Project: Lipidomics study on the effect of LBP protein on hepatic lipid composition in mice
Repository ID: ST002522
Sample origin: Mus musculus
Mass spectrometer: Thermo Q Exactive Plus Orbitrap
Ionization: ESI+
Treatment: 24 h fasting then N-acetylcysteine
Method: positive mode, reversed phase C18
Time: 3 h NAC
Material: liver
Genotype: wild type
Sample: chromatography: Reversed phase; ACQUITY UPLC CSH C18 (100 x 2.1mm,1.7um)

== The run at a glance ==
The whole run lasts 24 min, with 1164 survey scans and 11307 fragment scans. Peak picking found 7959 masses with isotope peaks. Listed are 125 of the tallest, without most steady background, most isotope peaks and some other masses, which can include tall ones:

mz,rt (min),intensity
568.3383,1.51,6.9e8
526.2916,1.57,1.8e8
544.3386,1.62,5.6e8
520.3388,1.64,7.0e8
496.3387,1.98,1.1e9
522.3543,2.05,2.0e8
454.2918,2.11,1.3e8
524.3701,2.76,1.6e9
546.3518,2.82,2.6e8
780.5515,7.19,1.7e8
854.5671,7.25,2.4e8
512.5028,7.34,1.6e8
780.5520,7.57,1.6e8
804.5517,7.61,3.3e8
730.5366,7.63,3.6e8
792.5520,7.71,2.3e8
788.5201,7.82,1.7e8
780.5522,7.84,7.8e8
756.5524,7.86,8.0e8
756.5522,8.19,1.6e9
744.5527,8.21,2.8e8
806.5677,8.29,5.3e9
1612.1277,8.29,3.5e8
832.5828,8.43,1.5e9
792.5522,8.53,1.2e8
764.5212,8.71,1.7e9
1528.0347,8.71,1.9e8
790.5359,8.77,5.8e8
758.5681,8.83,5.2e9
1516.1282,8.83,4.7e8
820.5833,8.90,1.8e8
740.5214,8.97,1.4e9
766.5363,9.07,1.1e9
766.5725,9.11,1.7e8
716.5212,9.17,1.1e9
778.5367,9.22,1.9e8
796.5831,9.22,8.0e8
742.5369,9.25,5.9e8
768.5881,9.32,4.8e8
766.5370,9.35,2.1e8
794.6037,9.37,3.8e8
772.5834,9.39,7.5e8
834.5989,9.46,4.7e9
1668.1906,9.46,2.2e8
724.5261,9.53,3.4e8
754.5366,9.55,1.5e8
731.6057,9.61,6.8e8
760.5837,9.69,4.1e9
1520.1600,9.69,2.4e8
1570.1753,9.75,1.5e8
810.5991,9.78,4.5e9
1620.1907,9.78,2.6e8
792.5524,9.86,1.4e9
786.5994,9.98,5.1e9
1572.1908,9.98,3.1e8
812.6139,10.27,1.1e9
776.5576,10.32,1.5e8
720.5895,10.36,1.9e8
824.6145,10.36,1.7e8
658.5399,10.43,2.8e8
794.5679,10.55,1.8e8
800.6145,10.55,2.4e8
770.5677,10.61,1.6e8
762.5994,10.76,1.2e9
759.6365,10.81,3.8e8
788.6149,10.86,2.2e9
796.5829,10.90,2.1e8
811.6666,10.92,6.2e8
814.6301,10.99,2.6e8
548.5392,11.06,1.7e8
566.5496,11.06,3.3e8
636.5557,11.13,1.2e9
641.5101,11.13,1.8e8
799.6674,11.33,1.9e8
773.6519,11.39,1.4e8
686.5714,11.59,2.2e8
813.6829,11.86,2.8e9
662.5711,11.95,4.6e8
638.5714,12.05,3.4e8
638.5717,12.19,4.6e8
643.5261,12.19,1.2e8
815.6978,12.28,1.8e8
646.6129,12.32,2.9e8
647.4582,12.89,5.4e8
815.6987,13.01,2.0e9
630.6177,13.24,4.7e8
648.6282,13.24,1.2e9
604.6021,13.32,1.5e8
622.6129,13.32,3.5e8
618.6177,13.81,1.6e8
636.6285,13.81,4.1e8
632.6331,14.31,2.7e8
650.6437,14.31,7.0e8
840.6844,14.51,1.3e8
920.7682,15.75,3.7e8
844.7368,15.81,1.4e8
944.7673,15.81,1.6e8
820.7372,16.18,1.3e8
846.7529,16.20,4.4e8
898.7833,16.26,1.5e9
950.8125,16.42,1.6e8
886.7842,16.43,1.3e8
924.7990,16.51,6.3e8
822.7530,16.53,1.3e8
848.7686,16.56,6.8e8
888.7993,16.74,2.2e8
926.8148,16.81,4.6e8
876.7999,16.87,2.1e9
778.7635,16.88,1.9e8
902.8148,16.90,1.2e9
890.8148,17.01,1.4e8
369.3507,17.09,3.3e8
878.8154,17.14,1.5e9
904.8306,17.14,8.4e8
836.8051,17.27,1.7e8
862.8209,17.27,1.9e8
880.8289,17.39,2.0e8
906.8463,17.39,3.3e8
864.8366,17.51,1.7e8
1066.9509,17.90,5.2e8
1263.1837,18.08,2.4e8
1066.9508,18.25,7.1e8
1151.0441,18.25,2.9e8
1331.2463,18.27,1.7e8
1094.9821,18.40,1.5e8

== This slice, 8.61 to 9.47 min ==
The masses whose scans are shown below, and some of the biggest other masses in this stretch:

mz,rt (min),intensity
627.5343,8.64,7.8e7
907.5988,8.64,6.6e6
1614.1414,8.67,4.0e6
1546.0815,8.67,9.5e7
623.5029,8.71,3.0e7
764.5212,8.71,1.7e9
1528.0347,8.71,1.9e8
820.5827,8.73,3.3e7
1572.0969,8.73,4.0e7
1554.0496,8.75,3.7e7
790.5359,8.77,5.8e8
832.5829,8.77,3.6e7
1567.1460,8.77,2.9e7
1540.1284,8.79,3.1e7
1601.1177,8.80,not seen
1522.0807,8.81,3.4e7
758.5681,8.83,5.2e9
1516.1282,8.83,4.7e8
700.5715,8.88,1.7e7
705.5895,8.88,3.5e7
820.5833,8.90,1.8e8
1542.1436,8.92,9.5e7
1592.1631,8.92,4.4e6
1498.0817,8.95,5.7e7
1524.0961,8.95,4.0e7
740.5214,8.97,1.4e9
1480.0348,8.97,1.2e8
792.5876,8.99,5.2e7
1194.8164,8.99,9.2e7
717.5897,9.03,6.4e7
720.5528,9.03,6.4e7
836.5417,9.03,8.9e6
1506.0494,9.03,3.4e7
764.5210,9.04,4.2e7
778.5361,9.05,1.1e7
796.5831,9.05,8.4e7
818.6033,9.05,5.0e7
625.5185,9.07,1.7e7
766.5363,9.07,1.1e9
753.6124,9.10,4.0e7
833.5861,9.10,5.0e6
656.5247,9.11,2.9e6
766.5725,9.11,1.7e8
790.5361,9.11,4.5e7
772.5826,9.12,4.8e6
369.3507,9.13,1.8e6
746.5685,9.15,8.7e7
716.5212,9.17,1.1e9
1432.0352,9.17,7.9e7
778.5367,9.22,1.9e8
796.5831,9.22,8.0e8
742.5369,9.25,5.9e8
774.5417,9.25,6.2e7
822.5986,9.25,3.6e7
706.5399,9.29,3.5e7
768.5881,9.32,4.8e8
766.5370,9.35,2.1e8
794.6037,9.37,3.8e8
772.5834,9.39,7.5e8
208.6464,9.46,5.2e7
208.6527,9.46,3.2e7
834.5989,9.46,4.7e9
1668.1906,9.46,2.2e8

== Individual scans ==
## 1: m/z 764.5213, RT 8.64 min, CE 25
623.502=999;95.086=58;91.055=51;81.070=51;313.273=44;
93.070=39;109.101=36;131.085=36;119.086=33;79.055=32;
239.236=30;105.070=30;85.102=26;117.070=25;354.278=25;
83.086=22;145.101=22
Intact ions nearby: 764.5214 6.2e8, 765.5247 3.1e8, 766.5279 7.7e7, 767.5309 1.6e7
Lipid: PE 38:6 (C43H74NO8P, [M+H]+).
Peak formulas, by exact mass:
  m/z 313.273 C19H37O3+
  m/z 95.086 C7H11+
  m/z 91.055 C7H7+
  m/z 81.070 C6H9+

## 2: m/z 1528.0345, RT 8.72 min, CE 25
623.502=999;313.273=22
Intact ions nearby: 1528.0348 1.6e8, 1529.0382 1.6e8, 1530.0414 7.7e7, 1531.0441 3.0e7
Comes out with scan 1, and together they fit one molecule, C43H74NO8P, as [M+H]+ there and [2M+H]+ here. The ion is then C86H149N2O16P2+.

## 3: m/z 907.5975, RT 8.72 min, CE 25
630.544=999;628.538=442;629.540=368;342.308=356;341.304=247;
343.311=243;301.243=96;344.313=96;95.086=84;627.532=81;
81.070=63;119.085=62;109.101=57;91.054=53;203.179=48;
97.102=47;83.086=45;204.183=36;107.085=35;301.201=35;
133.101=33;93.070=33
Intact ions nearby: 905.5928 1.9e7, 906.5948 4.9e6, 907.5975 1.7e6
Best ion formula, uncertain: C46H88N2O13P+. This ion alone may not settle the call. (p = 0.77).
Peak formulas, by exact mass:
  m/z 627.532 C36H71N2O6+
  m/z 343.311 C23H39N2+
  m/z 341.304 C21H41O3+
  m/z 119.085 C9H11+
  m/z 109.101 C8H13+
  m/z 97.102 C7H13+
  m/z 95.086 C7H11+
  m/z 91.054 C7H7+
  m/z 83.086 C6H11+
  m/z 81.070 C6H9+

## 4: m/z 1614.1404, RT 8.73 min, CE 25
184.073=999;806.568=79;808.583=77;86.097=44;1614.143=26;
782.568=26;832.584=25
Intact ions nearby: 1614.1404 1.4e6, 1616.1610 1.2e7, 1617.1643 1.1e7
Best ion formula, uncertain: C90H164N2NaO16P2+.
Peak formulas, by exact mass:
  m/z 1614.143 C90H164N2NaO16P2+ (precursor)
  m/z 86.097 C5H12N+

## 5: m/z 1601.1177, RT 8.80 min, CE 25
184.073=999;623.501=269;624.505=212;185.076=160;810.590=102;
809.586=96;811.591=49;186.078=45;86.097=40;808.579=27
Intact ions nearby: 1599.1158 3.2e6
Best ion formula, uncertain: C90H160N3O16P2+.
Peak formulas, by exact mass:
  m/z 86.097 C5H12N+

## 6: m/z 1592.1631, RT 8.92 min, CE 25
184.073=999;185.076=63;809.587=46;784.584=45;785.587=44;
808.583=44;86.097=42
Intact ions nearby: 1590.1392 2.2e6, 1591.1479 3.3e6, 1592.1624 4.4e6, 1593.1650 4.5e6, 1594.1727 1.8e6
Best ion formula, uncertain: C90H165N2O16P2+.
Peak formulas, by exact mass:
  m/z 184.073 C5H15NO4P+
  m/z 86.097 C5H12N+

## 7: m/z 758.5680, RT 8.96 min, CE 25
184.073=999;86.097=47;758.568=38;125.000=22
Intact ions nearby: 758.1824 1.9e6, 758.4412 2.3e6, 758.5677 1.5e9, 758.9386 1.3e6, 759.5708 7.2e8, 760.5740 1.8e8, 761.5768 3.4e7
[M+H]+ of PC 34:2, C42H80NO8P. (p = 0.99).
Peak formulas, by exact mass:
  m/z 758.568 C42H81NO8P+ (precursor)
  m/z 184.073 C5H15NO4P+
  m/z 86.097 C5H12N+

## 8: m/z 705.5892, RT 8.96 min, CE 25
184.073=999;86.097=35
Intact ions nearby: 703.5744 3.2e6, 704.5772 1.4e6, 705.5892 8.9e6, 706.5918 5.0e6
Ion formula C39H82N2O6P+; adduct and structure open. (p = 1.00).
Peak formulas, by exact mass:
  m/z 184.073 C5H15NO4P+

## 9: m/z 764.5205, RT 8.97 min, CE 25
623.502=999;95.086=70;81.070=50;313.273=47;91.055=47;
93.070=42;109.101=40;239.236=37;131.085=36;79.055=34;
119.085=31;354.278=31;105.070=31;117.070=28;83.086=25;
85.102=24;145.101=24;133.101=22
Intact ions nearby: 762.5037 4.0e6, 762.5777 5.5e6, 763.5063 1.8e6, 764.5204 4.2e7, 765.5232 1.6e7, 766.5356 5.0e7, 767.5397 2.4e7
Lipid: PE 38:6 (C43H74NO8P, [M+H]+). Only the total of carbons and double bonds is known.
Peak formulas, by exact mass:
  m/z 313.273 C19H37O3+
  m/z 95.086 C7H11+
  m/z 93.070 C7H9+
  m/z 91.055 C7H7+
  m/z 81.070 C6H9+

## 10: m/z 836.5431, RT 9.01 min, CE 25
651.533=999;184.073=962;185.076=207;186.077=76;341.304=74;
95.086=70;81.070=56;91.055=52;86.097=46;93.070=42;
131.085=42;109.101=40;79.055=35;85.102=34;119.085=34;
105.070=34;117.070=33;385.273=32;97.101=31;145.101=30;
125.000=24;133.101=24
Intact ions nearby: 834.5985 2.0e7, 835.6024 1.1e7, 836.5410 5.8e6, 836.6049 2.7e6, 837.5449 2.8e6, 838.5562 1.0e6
Lipid: PS 40:6 (C46H78NO10P, [M+H]+). Only the total of carbons and double bonds is known.
Peak formulas, by exact mass:
  m/z 341.304 C21H41O3+
  m/z 131.085 C10H11+
  m/z 109.101 C8H13+
  m/z 95.086 C7H11+
  m/z 93.070 C7H9+
  m/z 91.055 C7H7+
  m/z 81.070 C6H9+

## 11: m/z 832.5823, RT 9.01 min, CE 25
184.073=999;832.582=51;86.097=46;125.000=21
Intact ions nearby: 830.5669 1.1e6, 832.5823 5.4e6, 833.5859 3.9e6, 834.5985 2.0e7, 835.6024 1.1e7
Likely formula C48H82NO8P ([M+H]+, ion C48H83NO8P+). (p = 0.99). Likely class: Glycerophospholipids.
Peak formulas, by exact mass:
  m/z 832.582 C48H83NO8P+ (precursor)
  m/z 184.073 C5H15NO4P+
  m/z 86.097 C5H12N+

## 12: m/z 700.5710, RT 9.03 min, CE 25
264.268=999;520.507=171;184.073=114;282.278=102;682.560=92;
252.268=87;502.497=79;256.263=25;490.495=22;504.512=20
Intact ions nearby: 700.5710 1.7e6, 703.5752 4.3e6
HexCer 18:1;O2/16:0, C40H77NO8, [M+H]+; hexosylceramide by its class-specific fragments.
Peak formulas, by exact mass:
  m/z 682.560 C40H76NO7+ (H2O lost)
  m/z 502.497 C34H64NO+ (C6H14O7 lost)

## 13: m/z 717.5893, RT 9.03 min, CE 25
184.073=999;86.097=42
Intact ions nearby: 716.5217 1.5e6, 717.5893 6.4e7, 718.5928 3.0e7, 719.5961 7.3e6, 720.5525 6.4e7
Likely formula C40H81N2O6P ([M+H]+, ion C40H82N2O6P+). (p = 0.94).
Peak formulas, by exact mass:
  m/z 184.073 C5H15NO4P+
  m/z 86.097 C5H12N+

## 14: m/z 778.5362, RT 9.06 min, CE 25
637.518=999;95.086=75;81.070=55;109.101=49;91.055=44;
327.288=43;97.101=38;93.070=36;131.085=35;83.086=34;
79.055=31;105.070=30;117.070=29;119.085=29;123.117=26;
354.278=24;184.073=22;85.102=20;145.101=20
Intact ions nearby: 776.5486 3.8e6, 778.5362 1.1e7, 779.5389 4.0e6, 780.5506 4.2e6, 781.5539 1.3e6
PE 39:6, C44H76NO8P, [M+H]+; phosphatidylethanolamine by its class-specific fragments. Sum composition; the individual chains are not resolved.
Peak formulas, by exact mass:
  m/z 109.101 C8H13+
  m/z 95.086 C7H11+
  m/z 91.055 C7H7+
  m/z 81.070 C6H9+

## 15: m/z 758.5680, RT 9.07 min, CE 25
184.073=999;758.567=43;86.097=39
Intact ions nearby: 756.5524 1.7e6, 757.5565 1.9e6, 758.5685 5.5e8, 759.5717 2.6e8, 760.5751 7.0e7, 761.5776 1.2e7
[M+H]+ of PC 34:2, C42H80NO8P. (p = 0.99).
Peak formulas, by exact mass:
  m/z 758.567 C42H81NO8P+ (precursor)
  m/z 184.073 C5H15NO4P+

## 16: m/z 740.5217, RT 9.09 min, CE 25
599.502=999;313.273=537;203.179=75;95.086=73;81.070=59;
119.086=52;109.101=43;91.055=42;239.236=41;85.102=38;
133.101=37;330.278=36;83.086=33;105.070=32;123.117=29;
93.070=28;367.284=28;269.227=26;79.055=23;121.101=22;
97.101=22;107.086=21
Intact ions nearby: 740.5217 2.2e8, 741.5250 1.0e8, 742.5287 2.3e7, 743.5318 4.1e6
phosphatidylethanolamine; PE 36:4; C41H74NO8P; [M+H]+. Sum composition; the individual chains are not resolved.
Peak formulas, by exact mass:
  m/z 599.502 C39H67O4+ (C2H8NO4P lost)
  m/z 239.236 C16H31O+
  m/z 203.179 C15H23+
  m/z 119.086 C9H11+
  m/z 109.101 C8H13+
  m/z 95.086 C7H11+
  m/z 91.055 C7H7+
  m/z 81.070 C6H9+

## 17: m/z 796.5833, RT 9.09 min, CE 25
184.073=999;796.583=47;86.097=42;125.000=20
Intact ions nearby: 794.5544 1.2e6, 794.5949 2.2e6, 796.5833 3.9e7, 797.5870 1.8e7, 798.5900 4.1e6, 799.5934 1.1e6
Best ion formula, uncertain: C45H83NO8P+.
Peak formulas, by exact mass:
  m/z 796.583 C45H83NO8P+ (precursor)
  m/z 184.073 C5H15NO4P+
  m/z 86.097 C5H12N+

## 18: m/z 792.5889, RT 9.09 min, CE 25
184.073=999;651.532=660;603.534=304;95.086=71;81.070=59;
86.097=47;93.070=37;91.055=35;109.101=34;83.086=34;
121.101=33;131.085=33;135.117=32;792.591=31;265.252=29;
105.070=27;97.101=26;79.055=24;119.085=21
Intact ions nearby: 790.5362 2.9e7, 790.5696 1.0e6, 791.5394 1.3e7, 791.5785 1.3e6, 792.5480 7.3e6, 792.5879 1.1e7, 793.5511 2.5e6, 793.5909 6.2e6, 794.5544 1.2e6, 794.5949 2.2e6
Level 3: PC O-38:6 | C46H82NO7P | [M+H]+.
Peak formulas, by exact mass:
  m/z 792.591 C46H83NO7P+ (precursor)
  m/z 651.532 C36H76O7P+ (C10H7N lost)
  m/z 603.534 C39H71O4+ (C7H12NO3P lost)
  m/z 184.073 C5H15NO4P+
  m/z 95.086 C7H11+
  m/z 86.097 C5H12N+
  m/z 81.070 C6H9+

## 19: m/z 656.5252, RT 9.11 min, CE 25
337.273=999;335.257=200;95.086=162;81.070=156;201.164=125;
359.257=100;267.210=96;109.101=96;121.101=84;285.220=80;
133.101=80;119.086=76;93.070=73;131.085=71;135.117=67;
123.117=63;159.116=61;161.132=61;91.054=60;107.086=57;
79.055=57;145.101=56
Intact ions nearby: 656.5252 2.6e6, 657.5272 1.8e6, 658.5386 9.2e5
Level 3: DG 18:2_20:5 | C41H66O5 | [M+NH4]+. Double-bond positions are not determined.
Peak formulas, by exact mass:
  m/z 359.257 C23H35O3+
  m/z 335.257 C21H35O3+
  m/z 285.220 C20H29O+
  m/z 267.210 C20H27+
  m/z 201.164 C15H21+
  m/z 161.132 C12H17+
  m/z 159.116 C12H15+
  m/z 145.101 C11H13+
  m/z 135.117 C10H15+
  m/z 133.101 C10H13+
  m/z 131.085 C10H11+
  m/z 123.117 C9H15+
  m/z 121.101 C9H13+
  m/z 119.086 C9H11+
  m/z 109.101 C8H13+
  m/z 107.086 C8H11+
  m/z 95.086 C7H11+
  m/z 93.070 C7H9+
  m/z 91.054 C7H7+
  m/z 81.070 C6H9+
  m/z 79.055 C6H7+

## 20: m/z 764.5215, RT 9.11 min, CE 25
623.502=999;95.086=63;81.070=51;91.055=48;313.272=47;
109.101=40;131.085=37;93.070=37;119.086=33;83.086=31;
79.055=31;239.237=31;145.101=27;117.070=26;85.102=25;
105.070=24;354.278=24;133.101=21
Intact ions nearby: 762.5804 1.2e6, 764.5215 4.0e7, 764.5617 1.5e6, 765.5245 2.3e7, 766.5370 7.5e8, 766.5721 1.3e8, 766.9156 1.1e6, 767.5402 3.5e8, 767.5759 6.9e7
[M+H]+ of PE 38:6, C43H74NO8P (rule-based lipid annotation).
Peak formulas, by exact mass:
  m/z 95.086 C7H11+
  m/z 91.055 C7H7+
  m/z 81.070 C6H9+

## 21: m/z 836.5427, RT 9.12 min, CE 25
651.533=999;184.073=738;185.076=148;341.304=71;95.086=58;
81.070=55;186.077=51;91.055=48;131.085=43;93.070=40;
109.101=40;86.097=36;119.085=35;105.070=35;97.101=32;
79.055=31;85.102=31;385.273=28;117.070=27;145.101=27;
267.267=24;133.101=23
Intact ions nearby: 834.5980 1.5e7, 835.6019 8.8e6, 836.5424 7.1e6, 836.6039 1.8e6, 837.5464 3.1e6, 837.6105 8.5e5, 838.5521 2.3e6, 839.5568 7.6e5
phosphatidylserine; PS 40:6; C46H78NO10P; [M+H]+.
Peak formulas, by exact mass:
  m/z 131.085 C10H11+
  m/z 95.086 C7H11+
  m/z 93.070 C7H9+
  m/z 91.055 C7H7+
  m/z 81.070 C6H9+

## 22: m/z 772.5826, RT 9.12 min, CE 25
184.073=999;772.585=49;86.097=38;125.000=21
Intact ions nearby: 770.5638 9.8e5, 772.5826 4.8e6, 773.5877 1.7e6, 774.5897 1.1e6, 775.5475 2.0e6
Likely formula C43H82NO8P ([M+H]+, ion C43H83NO8P+). (p = 0.99). Likely class: Glycerophospholipids.
Peak formulas, by exact mass:
  m/z 772.585 C43H83NO8P+ (precursor)
  m/z 184.073 C5H15NO4P+

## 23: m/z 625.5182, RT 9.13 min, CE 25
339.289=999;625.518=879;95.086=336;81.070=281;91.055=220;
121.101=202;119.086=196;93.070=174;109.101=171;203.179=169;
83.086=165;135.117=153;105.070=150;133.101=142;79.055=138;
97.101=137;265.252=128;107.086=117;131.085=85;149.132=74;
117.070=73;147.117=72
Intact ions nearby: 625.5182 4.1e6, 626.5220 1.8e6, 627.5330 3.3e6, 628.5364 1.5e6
Likely formula C41H70O5 ([M+H-H2O]+, ion C41H69O4+). (p = 0.97). Likely class: Glycerolipids.
Peak formulas, by exact mass:
  m/z 625.518 C41H69O4+ (precursor)
  m/z 339.289 C21H39O3+
  m/z 265.252 C18H33O+
  m/z 203.179 C15H23+
  m/z 149.132 C11H17+
  m/z 147.117 C11H15+
  m/z 135.117 C10H15+
  m/z 133.101 C10H13+
  m/z 131.085 C10H11+
  m/z 121.101 C9H13+
  m/z 119.086 C9H11+
  m/z 117.070 C9H9+
  m/z 109.101 C8H13+
  m/z 107.086 C8H11+
  m/z 105.070 C8H9+
  m/z 97.101 C7H13+
  m/z 95.086 C7H11+
  m/z 93.070 C7H9+
  m/z 91.055 C7H7+
  m/z 83.086 C6H11+
  m/z 81.070 C6H9+
  m/z 79.055 C6H7+

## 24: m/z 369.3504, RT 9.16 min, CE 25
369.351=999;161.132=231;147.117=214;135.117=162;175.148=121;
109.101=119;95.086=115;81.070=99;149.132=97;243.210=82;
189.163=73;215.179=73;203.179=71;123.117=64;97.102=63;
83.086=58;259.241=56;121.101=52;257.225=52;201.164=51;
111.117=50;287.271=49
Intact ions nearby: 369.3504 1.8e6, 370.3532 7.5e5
Ion formula C27H45+; adduct and structure open. (p = 1.00). Likely class: Steroids and steroid derivatives. Possibly formed in the source.
Peak formulas, by exact mass:
  m/z 369.351 C27H45+ (precursor)
  m/z 215.179 C16H23+ (C11H22 lost)
  m/z 203.179 C15H23+ (C12H22 lost)
  m/z 201.164 C15H21+ (C12H24 lost)
  m/z 175.148 C13H19+ (C14H26 lost)
  m/z 161.132 C12H17+
  m/z 149.132 C11H17+
  m/z 147.117 C11H15+
  m/z 135.117 C10H15+
  m/z 123.117 C9H15+
  m/z 121.101 C9H13+
  m/z 111.117 C8H15+
  m/z 109.101 C8H13+
  m/z 97.102 C7H13+
  m/z 95.086 C7H11+
  m/z 83.086 C6H11+
  m/z 81.070 C6H9+

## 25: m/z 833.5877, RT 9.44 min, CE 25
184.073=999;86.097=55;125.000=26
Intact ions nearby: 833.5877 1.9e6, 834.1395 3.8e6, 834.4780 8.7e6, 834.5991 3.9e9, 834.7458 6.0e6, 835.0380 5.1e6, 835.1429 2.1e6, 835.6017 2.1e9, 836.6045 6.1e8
Probably PC 40:7, C48H82NO8P, as [M+H]+. The selected precursor is its M+1 isotope peak. (p = 0.88)

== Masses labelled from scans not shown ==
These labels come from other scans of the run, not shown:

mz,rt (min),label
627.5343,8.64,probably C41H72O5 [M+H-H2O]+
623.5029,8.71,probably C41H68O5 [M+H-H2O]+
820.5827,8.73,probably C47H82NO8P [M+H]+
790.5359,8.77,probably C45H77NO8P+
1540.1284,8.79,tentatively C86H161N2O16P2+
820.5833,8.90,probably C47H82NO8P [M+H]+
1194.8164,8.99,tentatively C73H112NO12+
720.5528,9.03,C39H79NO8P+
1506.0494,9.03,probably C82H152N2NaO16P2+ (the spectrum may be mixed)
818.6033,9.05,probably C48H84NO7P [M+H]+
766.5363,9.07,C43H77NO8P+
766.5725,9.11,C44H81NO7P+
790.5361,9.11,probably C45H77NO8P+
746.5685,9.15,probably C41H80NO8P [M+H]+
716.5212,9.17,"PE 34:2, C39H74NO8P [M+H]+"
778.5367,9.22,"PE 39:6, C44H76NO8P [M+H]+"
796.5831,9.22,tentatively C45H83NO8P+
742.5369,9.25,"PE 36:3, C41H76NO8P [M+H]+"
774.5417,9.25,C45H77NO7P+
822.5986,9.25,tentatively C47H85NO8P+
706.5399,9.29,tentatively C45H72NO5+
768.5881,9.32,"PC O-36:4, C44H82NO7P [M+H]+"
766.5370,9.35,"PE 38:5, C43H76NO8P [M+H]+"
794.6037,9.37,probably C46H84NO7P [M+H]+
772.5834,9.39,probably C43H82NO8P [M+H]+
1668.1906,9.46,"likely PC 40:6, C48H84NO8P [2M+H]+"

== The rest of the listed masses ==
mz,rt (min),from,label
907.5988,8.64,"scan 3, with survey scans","probably an isotope peak of 904.5891, and not the ion that its scan alone suggests"
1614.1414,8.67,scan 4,tentatively C90H164N2NaO16P2+
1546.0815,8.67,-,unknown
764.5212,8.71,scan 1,"PE 38:6, C43H74NO8P [M+H]+"
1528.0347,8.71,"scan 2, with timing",probably [2M+H]+ of the molecule that gives 764.5212 (PE 38:6)
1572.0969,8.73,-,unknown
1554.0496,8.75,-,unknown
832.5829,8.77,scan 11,probably C48H82NO8P [M+H]+
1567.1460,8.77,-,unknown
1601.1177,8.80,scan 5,"tentatively C90H160N3O16P2+ (not in the survey scan, so doubtful)"
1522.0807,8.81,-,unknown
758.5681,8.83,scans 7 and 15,"PC 34:2, C42H80NO8P [M+H]+"
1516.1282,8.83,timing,probably [2M+H]+ of the molecule that gives 758.5681 (PC 34:2)
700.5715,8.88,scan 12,"HexCer 18:1;O2/16:0, C40H77NO8 [M+H]+"
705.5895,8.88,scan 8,C39H82N2O6P+
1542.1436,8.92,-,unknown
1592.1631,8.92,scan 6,tentatively C90H165N2O16P2+
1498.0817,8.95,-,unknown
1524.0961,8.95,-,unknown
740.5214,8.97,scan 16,"PE 36:4, C41H74NO8P [M+H]+"
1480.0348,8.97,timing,probably [2M+H]+ of the molecule that gives 740.5214 (PE 36:4)
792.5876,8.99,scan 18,"PC O-38:6, C46H82NO7P [M+H]+"
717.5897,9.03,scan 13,probably C40H81N2O6P [M+H]+
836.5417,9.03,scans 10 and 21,"PS 40:6, C46H78NO10P [M+H]+"
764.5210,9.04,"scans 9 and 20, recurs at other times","PE 38:6, C43H74NO8P [M+H]+ (perhaps background, or a peak's tail)"
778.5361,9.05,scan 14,"PE 39:6, C44H76NO8P [M+H]+"
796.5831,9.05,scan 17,tentatively C45H83NO8P+
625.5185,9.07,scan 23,probably C41H70O5 [M+H-H2O]+
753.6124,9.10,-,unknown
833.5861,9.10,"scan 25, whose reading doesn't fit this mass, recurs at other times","unknown (perhaps background, or a peak's tail)"
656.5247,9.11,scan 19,"DG 18:2_20:5, C41H66O5 [M+NH4]+"
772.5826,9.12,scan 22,probably C43H82NO8P [M+H]+
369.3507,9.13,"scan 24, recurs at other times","C27H45+ (perhaps background, or a peak's tail)"
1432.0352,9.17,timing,probably [2M+H]+ of the molecule that gives 716.5212 (PE 34:2)
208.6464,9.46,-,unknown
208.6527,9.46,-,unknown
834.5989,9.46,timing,probably [M+H]+ of the molecule that gives 1668.1906 (likely PC 40:6)

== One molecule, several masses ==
- At 8.71 min, 2 masses probably come from one molecule, PE 38:6 (C43H74NO8P): 764.5212 [M+H]+ and 1528.0347 [2M+H]+.
- At 8.83 min, 2 masses probably come from one molecule, PC 34:2 (C42H80NO8P): 758.5681 [M+H]+ and 1516.1282 [2M+H]+.
- At 8.97 min, 2 masses probably come from one molecule, PE 36:4 (C41H74NO8P): 740.5214 [M+H]+ and 1480.0348 [2M+H]+.
- At 9.17 min, 2 masses probably come from one molecule, PE 34:2 (C39H74NO8P): 716.5212 [M+H]+ and 1432.0352 [2M+H]+.
- At 9.46 min, 2 masses probably come from one molecule, likely PC 40:6 (C48H84NO8P): 1668.1906 [2M+H]+ and 834.5989 [M+H]+.